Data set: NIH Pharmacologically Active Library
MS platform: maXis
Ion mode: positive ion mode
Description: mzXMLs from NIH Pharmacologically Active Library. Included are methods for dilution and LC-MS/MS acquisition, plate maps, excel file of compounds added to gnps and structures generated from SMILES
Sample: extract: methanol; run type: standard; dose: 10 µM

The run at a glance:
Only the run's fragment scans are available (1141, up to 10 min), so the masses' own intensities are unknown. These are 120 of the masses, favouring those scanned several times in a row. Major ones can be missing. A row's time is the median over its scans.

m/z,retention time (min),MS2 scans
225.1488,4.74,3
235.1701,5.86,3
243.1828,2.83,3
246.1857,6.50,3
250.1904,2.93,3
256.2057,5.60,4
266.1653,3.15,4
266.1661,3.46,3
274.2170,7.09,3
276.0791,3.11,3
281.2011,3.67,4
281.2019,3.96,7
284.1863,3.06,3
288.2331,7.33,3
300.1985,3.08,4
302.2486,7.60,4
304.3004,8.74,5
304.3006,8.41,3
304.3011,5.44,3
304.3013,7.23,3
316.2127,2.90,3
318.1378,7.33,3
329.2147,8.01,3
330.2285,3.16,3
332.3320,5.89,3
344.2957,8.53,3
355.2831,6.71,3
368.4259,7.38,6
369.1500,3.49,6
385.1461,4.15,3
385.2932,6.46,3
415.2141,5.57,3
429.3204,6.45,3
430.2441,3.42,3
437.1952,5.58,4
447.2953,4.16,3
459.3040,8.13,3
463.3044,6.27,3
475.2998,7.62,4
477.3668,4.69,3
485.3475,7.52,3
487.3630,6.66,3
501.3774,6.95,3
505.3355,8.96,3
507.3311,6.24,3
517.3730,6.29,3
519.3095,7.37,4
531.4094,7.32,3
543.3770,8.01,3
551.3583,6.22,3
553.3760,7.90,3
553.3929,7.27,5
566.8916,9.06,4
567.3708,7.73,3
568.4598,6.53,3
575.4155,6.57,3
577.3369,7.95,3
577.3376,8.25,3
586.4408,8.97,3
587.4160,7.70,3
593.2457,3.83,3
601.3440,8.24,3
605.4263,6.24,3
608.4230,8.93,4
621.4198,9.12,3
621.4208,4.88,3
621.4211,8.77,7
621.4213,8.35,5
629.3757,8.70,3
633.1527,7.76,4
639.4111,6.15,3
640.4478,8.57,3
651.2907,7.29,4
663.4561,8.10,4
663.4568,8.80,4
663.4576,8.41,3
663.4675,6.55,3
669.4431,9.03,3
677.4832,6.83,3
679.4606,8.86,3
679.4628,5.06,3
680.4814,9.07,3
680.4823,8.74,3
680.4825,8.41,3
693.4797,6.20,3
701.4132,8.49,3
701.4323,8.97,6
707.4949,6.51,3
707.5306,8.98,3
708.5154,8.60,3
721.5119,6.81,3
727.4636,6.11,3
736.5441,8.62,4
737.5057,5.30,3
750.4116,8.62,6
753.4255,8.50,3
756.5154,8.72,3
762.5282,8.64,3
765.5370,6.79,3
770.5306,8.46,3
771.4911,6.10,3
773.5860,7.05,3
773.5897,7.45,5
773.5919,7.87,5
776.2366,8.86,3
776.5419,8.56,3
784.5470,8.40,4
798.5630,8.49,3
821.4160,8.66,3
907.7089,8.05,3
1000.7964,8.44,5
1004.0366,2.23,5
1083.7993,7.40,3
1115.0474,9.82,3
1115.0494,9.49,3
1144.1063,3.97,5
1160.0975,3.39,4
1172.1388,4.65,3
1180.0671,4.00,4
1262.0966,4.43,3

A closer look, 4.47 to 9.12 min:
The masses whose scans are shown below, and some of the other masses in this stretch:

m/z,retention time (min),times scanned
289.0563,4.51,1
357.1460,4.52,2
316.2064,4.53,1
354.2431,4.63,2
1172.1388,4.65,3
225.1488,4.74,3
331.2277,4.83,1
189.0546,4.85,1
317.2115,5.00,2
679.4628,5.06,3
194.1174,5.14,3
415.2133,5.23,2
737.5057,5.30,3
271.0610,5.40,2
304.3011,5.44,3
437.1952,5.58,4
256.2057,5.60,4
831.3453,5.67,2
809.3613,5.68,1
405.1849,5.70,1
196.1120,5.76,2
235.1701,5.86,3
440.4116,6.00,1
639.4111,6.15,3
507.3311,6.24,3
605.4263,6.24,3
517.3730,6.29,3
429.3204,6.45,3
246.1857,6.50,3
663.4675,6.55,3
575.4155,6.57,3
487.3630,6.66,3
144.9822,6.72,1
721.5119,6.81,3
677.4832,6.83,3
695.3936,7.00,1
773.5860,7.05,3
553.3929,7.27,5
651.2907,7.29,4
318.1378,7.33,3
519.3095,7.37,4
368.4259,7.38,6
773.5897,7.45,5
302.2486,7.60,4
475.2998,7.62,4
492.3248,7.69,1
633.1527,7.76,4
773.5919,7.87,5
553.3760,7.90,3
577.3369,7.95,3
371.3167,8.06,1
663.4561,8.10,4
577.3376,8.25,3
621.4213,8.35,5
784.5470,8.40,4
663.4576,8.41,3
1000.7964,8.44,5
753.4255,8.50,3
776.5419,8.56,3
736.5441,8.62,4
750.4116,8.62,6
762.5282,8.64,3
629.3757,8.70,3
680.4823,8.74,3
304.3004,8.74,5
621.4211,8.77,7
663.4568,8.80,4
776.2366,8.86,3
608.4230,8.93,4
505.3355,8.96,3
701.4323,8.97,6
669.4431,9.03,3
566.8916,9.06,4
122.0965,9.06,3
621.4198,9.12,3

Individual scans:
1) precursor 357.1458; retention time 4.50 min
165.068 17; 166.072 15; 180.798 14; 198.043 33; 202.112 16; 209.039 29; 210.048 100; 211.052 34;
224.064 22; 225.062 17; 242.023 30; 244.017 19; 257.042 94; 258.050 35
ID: C20H24N2S2, seen as [M+H]+; assigned to Methiothepin, CSc1ccc2c(c1)C(N1CCN(C)CC1)Cc1ccccc1S2. Confidence 0.91. Likely class: Benzothiazepines.
Ranked candidates for C20H24N2S2 [M+H]+:
- Methiothepin, CSc1ccc2c(c1)C(N1CCN(C)CC1)Cc1ccccc1S2 0.91
- not listed 0.09
Peak formulas, by exact mass:
- 257.042 C15H13S2+ (*C1Cc2ccccc2Sc2ccc(SC)cc21)
- 209.039 C14H9S+
- 166.072 C6H16NS2+
- 165.068 C13H9+

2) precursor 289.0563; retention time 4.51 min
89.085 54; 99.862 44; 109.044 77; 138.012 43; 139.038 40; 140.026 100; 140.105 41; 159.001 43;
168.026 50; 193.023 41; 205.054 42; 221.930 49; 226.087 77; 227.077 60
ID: Tentatively Norfludiazepam, O=C1CN=C(c2ccccc2F)c2cc(Cl)ccc2N1 (C15H10ClFN2O, [M+H]+).

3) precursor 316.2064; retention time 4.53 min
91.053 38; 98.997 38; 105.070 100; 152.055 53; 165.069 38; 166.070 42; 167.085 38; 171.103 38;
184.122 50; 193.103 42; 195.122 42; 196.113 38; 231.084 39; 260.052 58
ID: Tentatively fendiline, CC(NCCC(c1ccccc1)c1ccccc1)c1ccccc1 (C23H25N, [M+H]+). Much of the strong signal is not assigned to this ion.

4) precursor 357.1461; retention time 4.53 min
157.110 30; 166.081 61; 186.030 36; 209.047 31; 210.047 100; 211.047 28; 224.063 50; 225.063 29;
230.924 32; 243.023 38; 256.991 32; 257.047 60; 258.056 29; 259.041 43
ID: Tentatively Methiothepin, CSc1ccc2c(c1)C(N1CCN(C)CC1)Cc1ccccc1S2 (C20H24N2S2, [M+H]+).

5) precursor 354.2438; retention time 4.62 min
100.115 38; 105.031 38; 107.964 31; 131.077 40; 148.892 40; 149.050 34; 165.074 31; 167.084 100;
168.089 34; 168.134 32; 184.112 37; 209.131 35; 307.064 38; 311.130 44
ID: Tentative composition C23H32NO2+. Much of the strong signal is not assigned to this ion.

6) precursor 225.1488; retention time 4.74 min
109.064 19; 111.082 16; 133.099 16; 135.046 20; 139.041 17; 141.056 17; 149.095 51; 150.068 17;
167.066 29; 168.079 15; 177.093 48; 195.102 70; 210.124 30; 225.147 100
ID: Tentative composition C13H21O3+.

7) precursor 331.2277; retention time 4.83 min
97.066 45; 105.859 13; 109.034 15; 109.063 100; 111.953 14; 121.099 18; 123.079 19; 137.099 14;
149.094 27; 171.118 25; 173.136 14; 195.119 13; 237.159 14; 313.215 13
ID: Composition C21H31O3+; not identified further. Confidence 0.99. Likely class: Steroids and steroid derivatives.
Ranked candidates for C21H30O3 [M+H]+:
- hydroxyprogesterone, CC(=O)C1(O)CCC2C3CCC4=CC(=O)CCC4(C)C3CCC21C 0.25
- 21-hydroxyprogesterone64-85-7, CC12CCC(=O)C=C1CCC1C2CCC2(C)C(C(=O)CO)CCC12 0.09
- 16alpha-hydroxyprogesterone, CC(=O)C1C(O)CC2C3CCC4=CC(=O)CCC4(C)C3CCC21C 0.07
- COC(=O)C1CCC2C3CCC4=CC(=O)CCC4(C)C3CCC12C 0.04
- not listed 0.55
Peak formulas, by exact mass:
- 313.215 C21H29O2+
- 171.118 C13H15+
- 149.094 C10H13O+
- 123.079 C8H11O+
- 121.099 C9H13+
- 109.063 C7H9O+
- 97.066 C6H9O+

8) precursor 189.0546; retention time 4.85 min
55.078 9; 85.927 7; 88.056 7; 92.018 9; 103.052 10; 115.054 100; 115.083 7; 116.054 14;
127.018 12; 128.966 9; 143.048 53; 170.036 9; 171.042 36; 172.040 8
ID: Likely formula C11H8O3 ([M+H]+, ion C11H9O3+). Confidence 0.84.
Peak formulas, by exact mass:
- 171.042 C11H7O2+
- 143.048 C10H7O+
- 115.054 C9H7+

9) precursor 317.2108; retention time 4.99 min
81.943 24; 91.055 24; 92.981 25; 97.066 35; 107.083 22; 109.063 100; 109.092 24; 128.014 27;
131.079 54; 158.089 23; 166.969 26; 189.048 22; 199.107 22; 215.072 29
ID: Tentative composition C20H29O3+. Much of the strong signal is not assigned to this ion.

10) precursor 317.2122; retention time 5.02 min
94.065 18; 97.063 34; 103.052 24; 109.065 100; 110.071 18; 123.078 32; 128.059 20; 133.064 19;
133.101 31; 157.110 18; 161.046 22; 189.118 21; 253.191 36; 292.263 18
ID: Tentative composition C20H29O3+. Much of the strong signal is not assigned to this ion.

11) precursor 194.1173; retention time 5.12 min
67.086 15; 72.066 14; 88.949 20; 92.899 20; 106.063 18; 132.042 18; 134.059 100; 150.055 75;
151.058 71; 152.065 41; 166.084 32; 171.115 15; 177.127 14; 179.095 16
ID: Tentatively Ethyl 4-(dimethylamino)benzoate, CCOC(=O)c1ccc(N(C)C)cc1 (C11H15NO2, [M+H]+). Much of the strong signal is not assigned to this ion.

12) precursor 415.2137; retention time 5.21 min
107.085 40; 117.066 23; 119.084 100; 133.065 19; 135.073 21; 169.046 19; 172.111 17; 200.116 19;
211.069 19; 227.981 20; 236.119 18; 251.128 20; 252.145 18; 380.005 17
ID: [M+Na]+ of C22H32O6; a weak lead is CC(=O)OCC(=CC(=O)O)CCC1C(C=O)=CC(O)C2C(C)(C)CCCC12C or something close to it. A better scan would help confirm this. Confidence 0.51.
Ranked candidates for C22H32O6 [M+Na]+:
- CC(=O)OCC(=CC(=O)O)CCC1C(C=O)=CC(O)C2C(C)(C)CCCC12C 0.35
- not listed 0.65
Peak formulas, by exact mass:
- 251.128 C14H19O4+
- 169.046 C6H10NaO4+
- 133.065 C9H9O+
- 107.085 C8H11+

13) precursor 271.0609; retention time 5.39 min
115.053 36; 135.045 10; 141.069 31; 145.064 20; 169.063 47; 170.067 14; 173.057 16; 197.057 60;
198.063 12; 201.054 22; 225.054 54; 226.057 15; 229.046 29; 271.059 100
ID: Composition C15H11O5+; not identified further. Confidence 1.00.
Peak formulas, by exact mass:
- 271.059 C15H11O5+ (precursor)
- 229.046 C13H9O4+
- 225.054 C14H9O3+
- 201.054 C12H9O3+
- 197.057 C13H9O2+
- 173.057 C11H9O2+
- 169.063 C12H9O+
- 141.069 C11H9+
- 135.045 C8H7O2+
- 115.053 C9H7+

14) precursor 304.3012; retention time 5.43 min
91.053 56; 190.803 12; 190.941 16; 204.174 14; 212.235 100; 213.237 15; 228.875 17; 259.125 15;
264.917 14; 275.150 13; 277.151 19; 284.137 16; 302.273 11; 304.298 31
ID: Composition C21H38N+; not identified further. Confidence 0.96.
Peak formulas, by exact mass:
- 304.298 C21H38N+ (precursor)
- 212.235 C14H30N+
- 204.174 C14H22N+
- 91.053 C7H7+

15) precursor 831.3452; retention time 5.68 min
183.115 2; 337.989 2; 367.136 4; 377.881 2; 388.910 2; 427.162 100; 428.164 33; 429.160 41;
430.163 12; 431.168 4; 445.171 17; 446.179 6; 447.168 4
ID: Tentatively chlormadinone acetate, CC(=O)OC1(C(C)=O)CCC2C3C=C(Cl)C4=CC(=O)CCC4(C)C3CCC21C (C23H29ClO4, [2M+Na]+). Confidence 0.64. Likely class: Steroids and steroid derivatives. Another ion of the same compound would help confirm this.

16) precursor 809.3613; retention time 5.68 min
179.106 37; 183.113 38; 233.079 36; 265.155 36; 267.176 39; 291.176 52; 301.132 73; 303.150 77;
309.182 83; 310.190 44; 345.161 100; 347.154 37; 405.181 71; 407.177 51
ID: Elutes with scan 15, and together they fit one molecule, C23H29ClO4, as [2M+Na]+ there and [2M+H]+ here. Tentatively chlormadinone acetate, CC(=O)OC1(C(C)=O)CCC2C3C=C(Cl)C4=CC(=O)CCC4(C)C3CCC21C (C23H29ClO4, [2M+H]+). Confidence 0.60. Likely class: Steroids and steroid derivatives. Another ion of the same compound would help confirm this.
Peak formulas, by exact mass:
- 303.150 C19H24ClO+
- 267.176 C19H23O+
- 233.079 C13H13O4+
- 179.106 C11H15O2+

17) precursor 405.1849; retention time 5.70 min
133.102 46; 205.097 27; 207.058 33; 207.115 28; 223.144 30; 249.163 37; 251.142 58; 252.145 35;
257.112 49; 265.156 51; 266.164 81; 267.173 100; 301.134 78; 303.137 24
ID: Appears at about the same time as scan 15, and the two masses fit one molecule, C23H29ClO4, as [2M+Na]+ there and [M+H]+ here. Likely chlormadinone acetate, CC(=O)OC1(C(C)=O)CCC2C3C=C(Cl)C4=CC(=O)CCC4(C)C3CCC21C (C23H29ClO4, [M+H]+). Confidence 0.70. Likely class: Steroids and steroid derivatives.
Ranked candidates for C23H29ClO4 [M+H]+:
- chlormadinone acetate, CC(=O)OC1(C(C)=O)CCC2C3C=C(Cl)C4=CC(=O)CCC4(C)C3CCC21C 0.70
- CC(=O)OC1CC2C3C=C(Cl)C4=CC(=O)CCC4(C)C3CCC2(C)C1C(C)=O 0.06
- not listed 0.24
Peak formulas, by exact mass:
- 301.134 C19H22ClO+
- 223.144 C11H24ClO2+
- 207.058 C12H12ClO+
- 205.097 C10H18ClO2+
- 133.102 C10H13+

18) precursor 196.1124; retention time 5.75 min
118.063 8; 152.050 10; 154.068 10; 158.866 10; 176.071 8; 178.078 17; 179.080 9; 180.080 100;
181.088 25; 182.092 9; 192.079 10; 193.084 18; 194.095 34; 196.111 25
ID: Likely formula C14H13N ([M+H]+, ion C14H14N+). Confidence 0.90.
Ranked candidates for C14H13N [M+H]+:
- c1ccc2c(c1)CCc1ccccc1N2 0.24
- Cc1cccc(C=Cc2ccccc2)n1 0.13
- not listed 0.63
Peak formulas, by exact mass:
- 196.111 C14H14N+ (precursor)
- 180.080 C13H10N+
- 152.050 C11H6N+
- 118.063 C8H8N+

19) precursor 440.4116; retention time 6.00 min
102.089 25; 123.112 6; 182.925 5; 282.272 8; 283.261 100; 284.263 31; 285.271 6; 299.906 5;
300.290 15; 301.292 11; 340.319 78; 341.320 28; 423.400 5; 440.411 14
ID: Likely formula C27H53NO3 ([M+H]+, ion C27H54NO3+). Confidence 0.93. Likely class: Fatty Acyls.
Ranked candidates for C27H53NO3 [M+H]+:
- CCCCCCCCCCCCCCCC(=O)OCCN1C(C)(C)CC(O)CC1(C)C (in silico) 0.21
- not listed 0.79
Peak formulas, by exact mass:
- 440.411 C27H54NO3+ (precursor)
- 340.319 C21H42NO2+
- 300.290 C18H38NO2+
- 283.261 C18H35O2+
- 102.089 C5H12NO+

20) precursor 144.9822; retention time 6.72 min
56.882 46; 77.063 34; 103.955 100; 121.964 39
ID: Reads as inorganic or metal-containing ion. A better scan would help confirm this. Confidence 0.66.

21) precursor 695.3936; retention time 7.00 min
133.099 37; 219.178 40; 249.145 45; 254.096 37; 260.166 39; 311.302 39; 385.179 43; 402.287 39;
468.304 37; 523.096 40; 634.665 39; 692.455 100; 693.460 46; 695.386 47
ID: Tentative composition C39H60KO8+. Another ion of the same compound would help confirm this. Much of the strong signal is not assigned to this ion.

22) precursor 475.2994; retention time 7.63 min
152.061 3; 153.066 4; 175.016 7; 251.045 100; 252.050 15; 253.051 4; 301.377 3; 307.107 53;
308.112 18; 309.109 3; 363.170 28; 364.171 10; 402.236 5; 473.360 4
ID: Tentatively bis(2,4-ditert-butylphenyl) hydrogen phosphate, CC(C)(C)c1ccc(OP(=O)(O)Oc2ccc(C(C)(C)C)cc2C(C)(C)C)c(C(C)(C)C)c1 (C28H43O4P, [M+H]+). Confidence 0.67. Likely class: Organic phosphoric acids and derivatives.
Ranked candidates for C28H43O4P [M+H]+:
- bis(2,4-ditert-butylphenyl) hydrogen phosphate, CC(C)(C)c1ccc(OP(=O)(O)Oc2ccc(C(C)(C)C)cc2C(C)(C)C)c(C(C)(C)C)c1 0.67
- not listed 0.33
Peak formulas, by exact mass:
- 363.170 C20H28O4P+
- 307.107 C16H20O4P+
- 251.045 C12H12O4P+

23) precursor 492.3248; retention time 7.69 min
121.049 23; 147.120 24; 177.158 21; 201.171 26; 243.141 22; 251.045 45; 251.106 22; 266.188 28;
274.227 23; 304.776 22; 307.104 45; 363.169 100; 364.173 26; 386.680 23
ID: Elutes with scan 22, and together they fit one molecule, C28H43O4P, as [M+H]+ there and [M+NH4]+ here. The ion is then C28H47NO4P+.

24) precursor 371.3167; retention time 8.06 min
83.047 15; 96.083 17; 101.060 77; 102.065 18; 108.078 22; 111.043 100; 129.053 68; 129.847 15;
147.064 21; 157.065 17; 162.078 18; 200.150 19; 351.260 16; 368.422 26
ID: Composition C22H43O4+; not identified further. Confidence 0.95.
Peak formulas, by exact mass:
- 147.064 C6H11O4+
- 129.053 C6H9O3+
- 111.043 C6H7O2+
- 101.060 C5H9O2+
- 83.047 C5H7O+

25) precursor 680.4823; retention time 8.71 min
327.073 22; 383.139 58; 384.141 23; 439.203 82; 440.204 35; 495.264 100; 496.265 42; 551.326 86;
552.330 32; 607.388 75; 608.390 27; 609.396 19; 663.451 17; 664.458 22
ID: Composition C42H67NO4P+; not identified further. Confidence 0.94. Likely class: Organic phosphoric acids and derivatives.
Peak formulas, by exact mass:
- 663.451 C42H64O4P+
- 607.388 C38H56O4P+
- 551.326 C34H48O4P+
- 495.264 C30H40O4P+
- 439.203 C26H32O4P+
- 383.139 C22H24O4P+
- 327.073 C18H16O4P+

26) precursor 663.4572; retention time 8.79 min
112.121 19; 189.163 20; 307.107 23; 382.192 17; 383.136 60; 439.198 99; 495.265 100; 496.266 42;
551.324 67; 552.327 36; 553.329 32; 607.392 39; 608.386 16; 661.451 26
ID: Composition C42H64O4P+; not identified further. Confidence 0.95.
Ranked candidates for C42H63O4P [M+H]+:
- Tris(2,4-di-tert-butylphenyl)phosphate, CC(C)(C)c1ccc(OP(=O)(Oc2ccc(C(C)(C)C)cc2C(C)(C)C)Oc2ccc(C(C)(C)C)cc2C(C)(C)C)c(C(C)(C)C)c1 0.21
- not listed 0.79
Peak formulas, by exact mass:
- 607.392 C38H56O4P+
- 551.324 C34H48O4P+
- 495.265 C30H40O4P+
- 439.198 C26H32O4P+
- 383.136 C22H24O4P+
- 189.163 C14H21+

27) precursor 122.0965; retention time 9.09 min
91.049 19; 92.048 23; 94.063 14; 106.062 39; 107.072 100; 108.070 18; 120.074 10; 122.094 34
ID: Likely formula C8H11N ([M+H]+, ion C8H12N+). Confidence 0.92.
Peak formulas, by exact mass:
- 122.094 C8H12N+ (precursor)
- 94.063 C6H8N+
- 92.048 C6H6N+

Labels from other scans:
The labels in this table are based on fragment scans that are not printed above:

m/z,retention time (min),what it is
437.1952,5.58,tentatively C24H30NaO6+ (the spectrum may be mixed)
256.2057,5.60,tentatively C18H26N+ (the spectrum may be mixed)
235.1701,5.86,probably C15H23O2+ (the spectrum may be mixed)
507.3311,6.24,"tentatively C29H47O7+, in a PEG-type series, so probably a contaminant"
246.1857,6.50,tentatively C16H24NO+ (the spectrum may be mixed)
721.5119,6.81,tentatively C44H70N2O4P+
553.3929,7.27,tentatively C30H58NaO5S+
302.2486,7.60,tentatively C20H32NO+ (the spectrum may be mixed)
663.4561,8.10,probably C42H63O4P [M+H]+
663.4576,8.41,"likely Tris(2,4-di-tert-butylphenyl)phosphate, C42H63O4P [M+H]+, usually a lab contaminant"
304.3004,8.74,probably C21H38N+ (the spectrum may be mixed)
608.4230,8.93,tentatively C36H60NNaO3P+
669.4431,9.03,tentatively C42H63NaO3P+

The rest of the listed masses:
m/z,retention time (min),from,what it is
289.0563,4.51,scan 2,"tentatively Norfludiazepam, C15H10ClFN2O [M+H]+"
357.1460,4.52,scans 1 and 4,"Methiothepin, C20H24N2S2 [M+H]+"
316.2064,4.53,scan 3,"tentatively fendiline, C23H25N [M+H]+ (the spectrum may be mixed)"
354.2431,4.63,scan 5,tentatively C23H32NO2+ (the spectrum may be mixed)
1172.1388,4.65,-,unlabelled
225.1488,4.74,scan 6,tentatively C13H21O3+
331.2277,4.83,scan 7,C21H31O3+
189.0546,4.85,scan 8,probably C11H8O3 [M+H]+
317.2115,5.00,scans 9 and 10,tentatively C20H29O3+ (the spectrum may be mixed)
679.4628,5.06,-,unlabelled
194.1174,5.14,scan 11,"tentatively Ethyl 4-(dimethylamino)benzoate, C11H15NO2 [M+H]+ (the spectrum may be mixed)"
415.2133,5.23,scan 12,"tentatively CC(=O)OCC(=CC(=O)O)CCC1C(C=O)=CC(O)C2C(C)(C)CCCC12C or an isomer, C22H32O6 [M+Na]+"
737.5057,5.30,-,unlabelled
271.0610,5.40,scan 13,C15H11O5+
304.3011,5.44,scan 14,C21H38N+
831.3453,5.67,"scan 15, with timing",probably [2M+Na]+ of the molecule that gives 405.1849 (likely chlormadinone acetate)
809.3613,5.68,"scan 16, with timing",probably [2M+H]+ of the molecule that gives 405.1849 (likely chlormadinone acetate)
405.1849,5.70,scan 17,"likely chlormadinone acetate, C23H29ClO4 [M+H]+"
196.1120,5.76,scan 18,probably C14H13N [M+H]+
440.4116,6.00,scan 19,probably C27H53NO3 [M+H]+
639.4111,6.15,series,"likely a PEG-type polymer or detergent, one of a series 44.026 Da apart in neutral mass"
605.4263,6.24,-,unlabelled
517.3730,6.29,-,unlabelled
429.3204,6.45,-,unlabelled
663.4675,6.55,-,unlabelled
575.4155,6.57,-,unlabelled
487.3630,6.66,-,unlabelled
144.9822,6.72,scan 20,probably an inorganic or metal-containing ion
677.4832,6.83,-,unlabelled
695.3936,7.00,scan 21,tentatively C39H60KO8+ (the spectrum may be mixed)
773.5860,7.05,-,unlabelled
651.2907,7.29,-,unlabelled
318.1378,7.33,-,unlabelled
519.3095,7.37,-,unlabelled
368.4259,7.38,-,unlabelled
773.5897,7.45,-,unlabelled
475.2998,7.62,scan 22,"tentatively bis(2,4-ditert-butylphenyl) hydrogen phosphate, C28H43O4P [M+H]+, usually a lab contaminant"
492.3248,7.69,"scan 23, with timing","probably [M+NH4]+ of the molecule that gives 475.2998 (C28H43O4P), usually a lab contaminant"
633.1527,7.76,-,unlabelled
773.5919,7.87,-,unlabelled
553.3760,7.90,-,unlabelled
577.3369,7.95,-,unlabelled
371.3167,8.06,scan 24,C22H43O4+
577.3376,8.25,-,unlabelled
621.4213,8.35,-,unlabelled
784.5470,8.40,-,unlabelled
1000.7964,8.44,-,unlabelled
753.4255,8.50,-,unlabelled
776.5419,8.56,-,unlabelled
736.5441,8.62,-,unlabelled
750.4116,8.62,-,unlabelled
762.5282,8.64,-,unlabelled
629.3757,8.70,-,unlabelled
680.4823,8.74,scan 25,C42H67NO4P+
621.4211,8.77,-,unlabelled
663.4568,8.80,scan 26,C42H64O4P+
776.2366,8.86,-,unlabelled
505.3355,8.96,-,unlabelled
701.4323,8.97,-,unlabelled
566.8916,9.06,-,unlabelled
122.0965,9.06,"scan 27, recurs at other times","probably C8H11N [M+H]+ (perhaps background, or a peak's tail)"
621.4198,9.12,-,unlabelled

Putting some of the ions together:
- At 5.70 min, 3 masses probably come from one molecule, likely chlormadinone acetate (C23H29ClO4): 405.1849 [M+H]+, 809.3613 [2M+H]+ and 831.3453 [2M+Na]+.
- At 7.62 min, 2 masses probably come from one molecule, tentatively bis(2,4-ditert-butylphenyl) hydrogen phosphate (C28H43O4P), usually a lab contaminant: 475.2998 [M+H]+ and 492.3248 [M+NH4]+.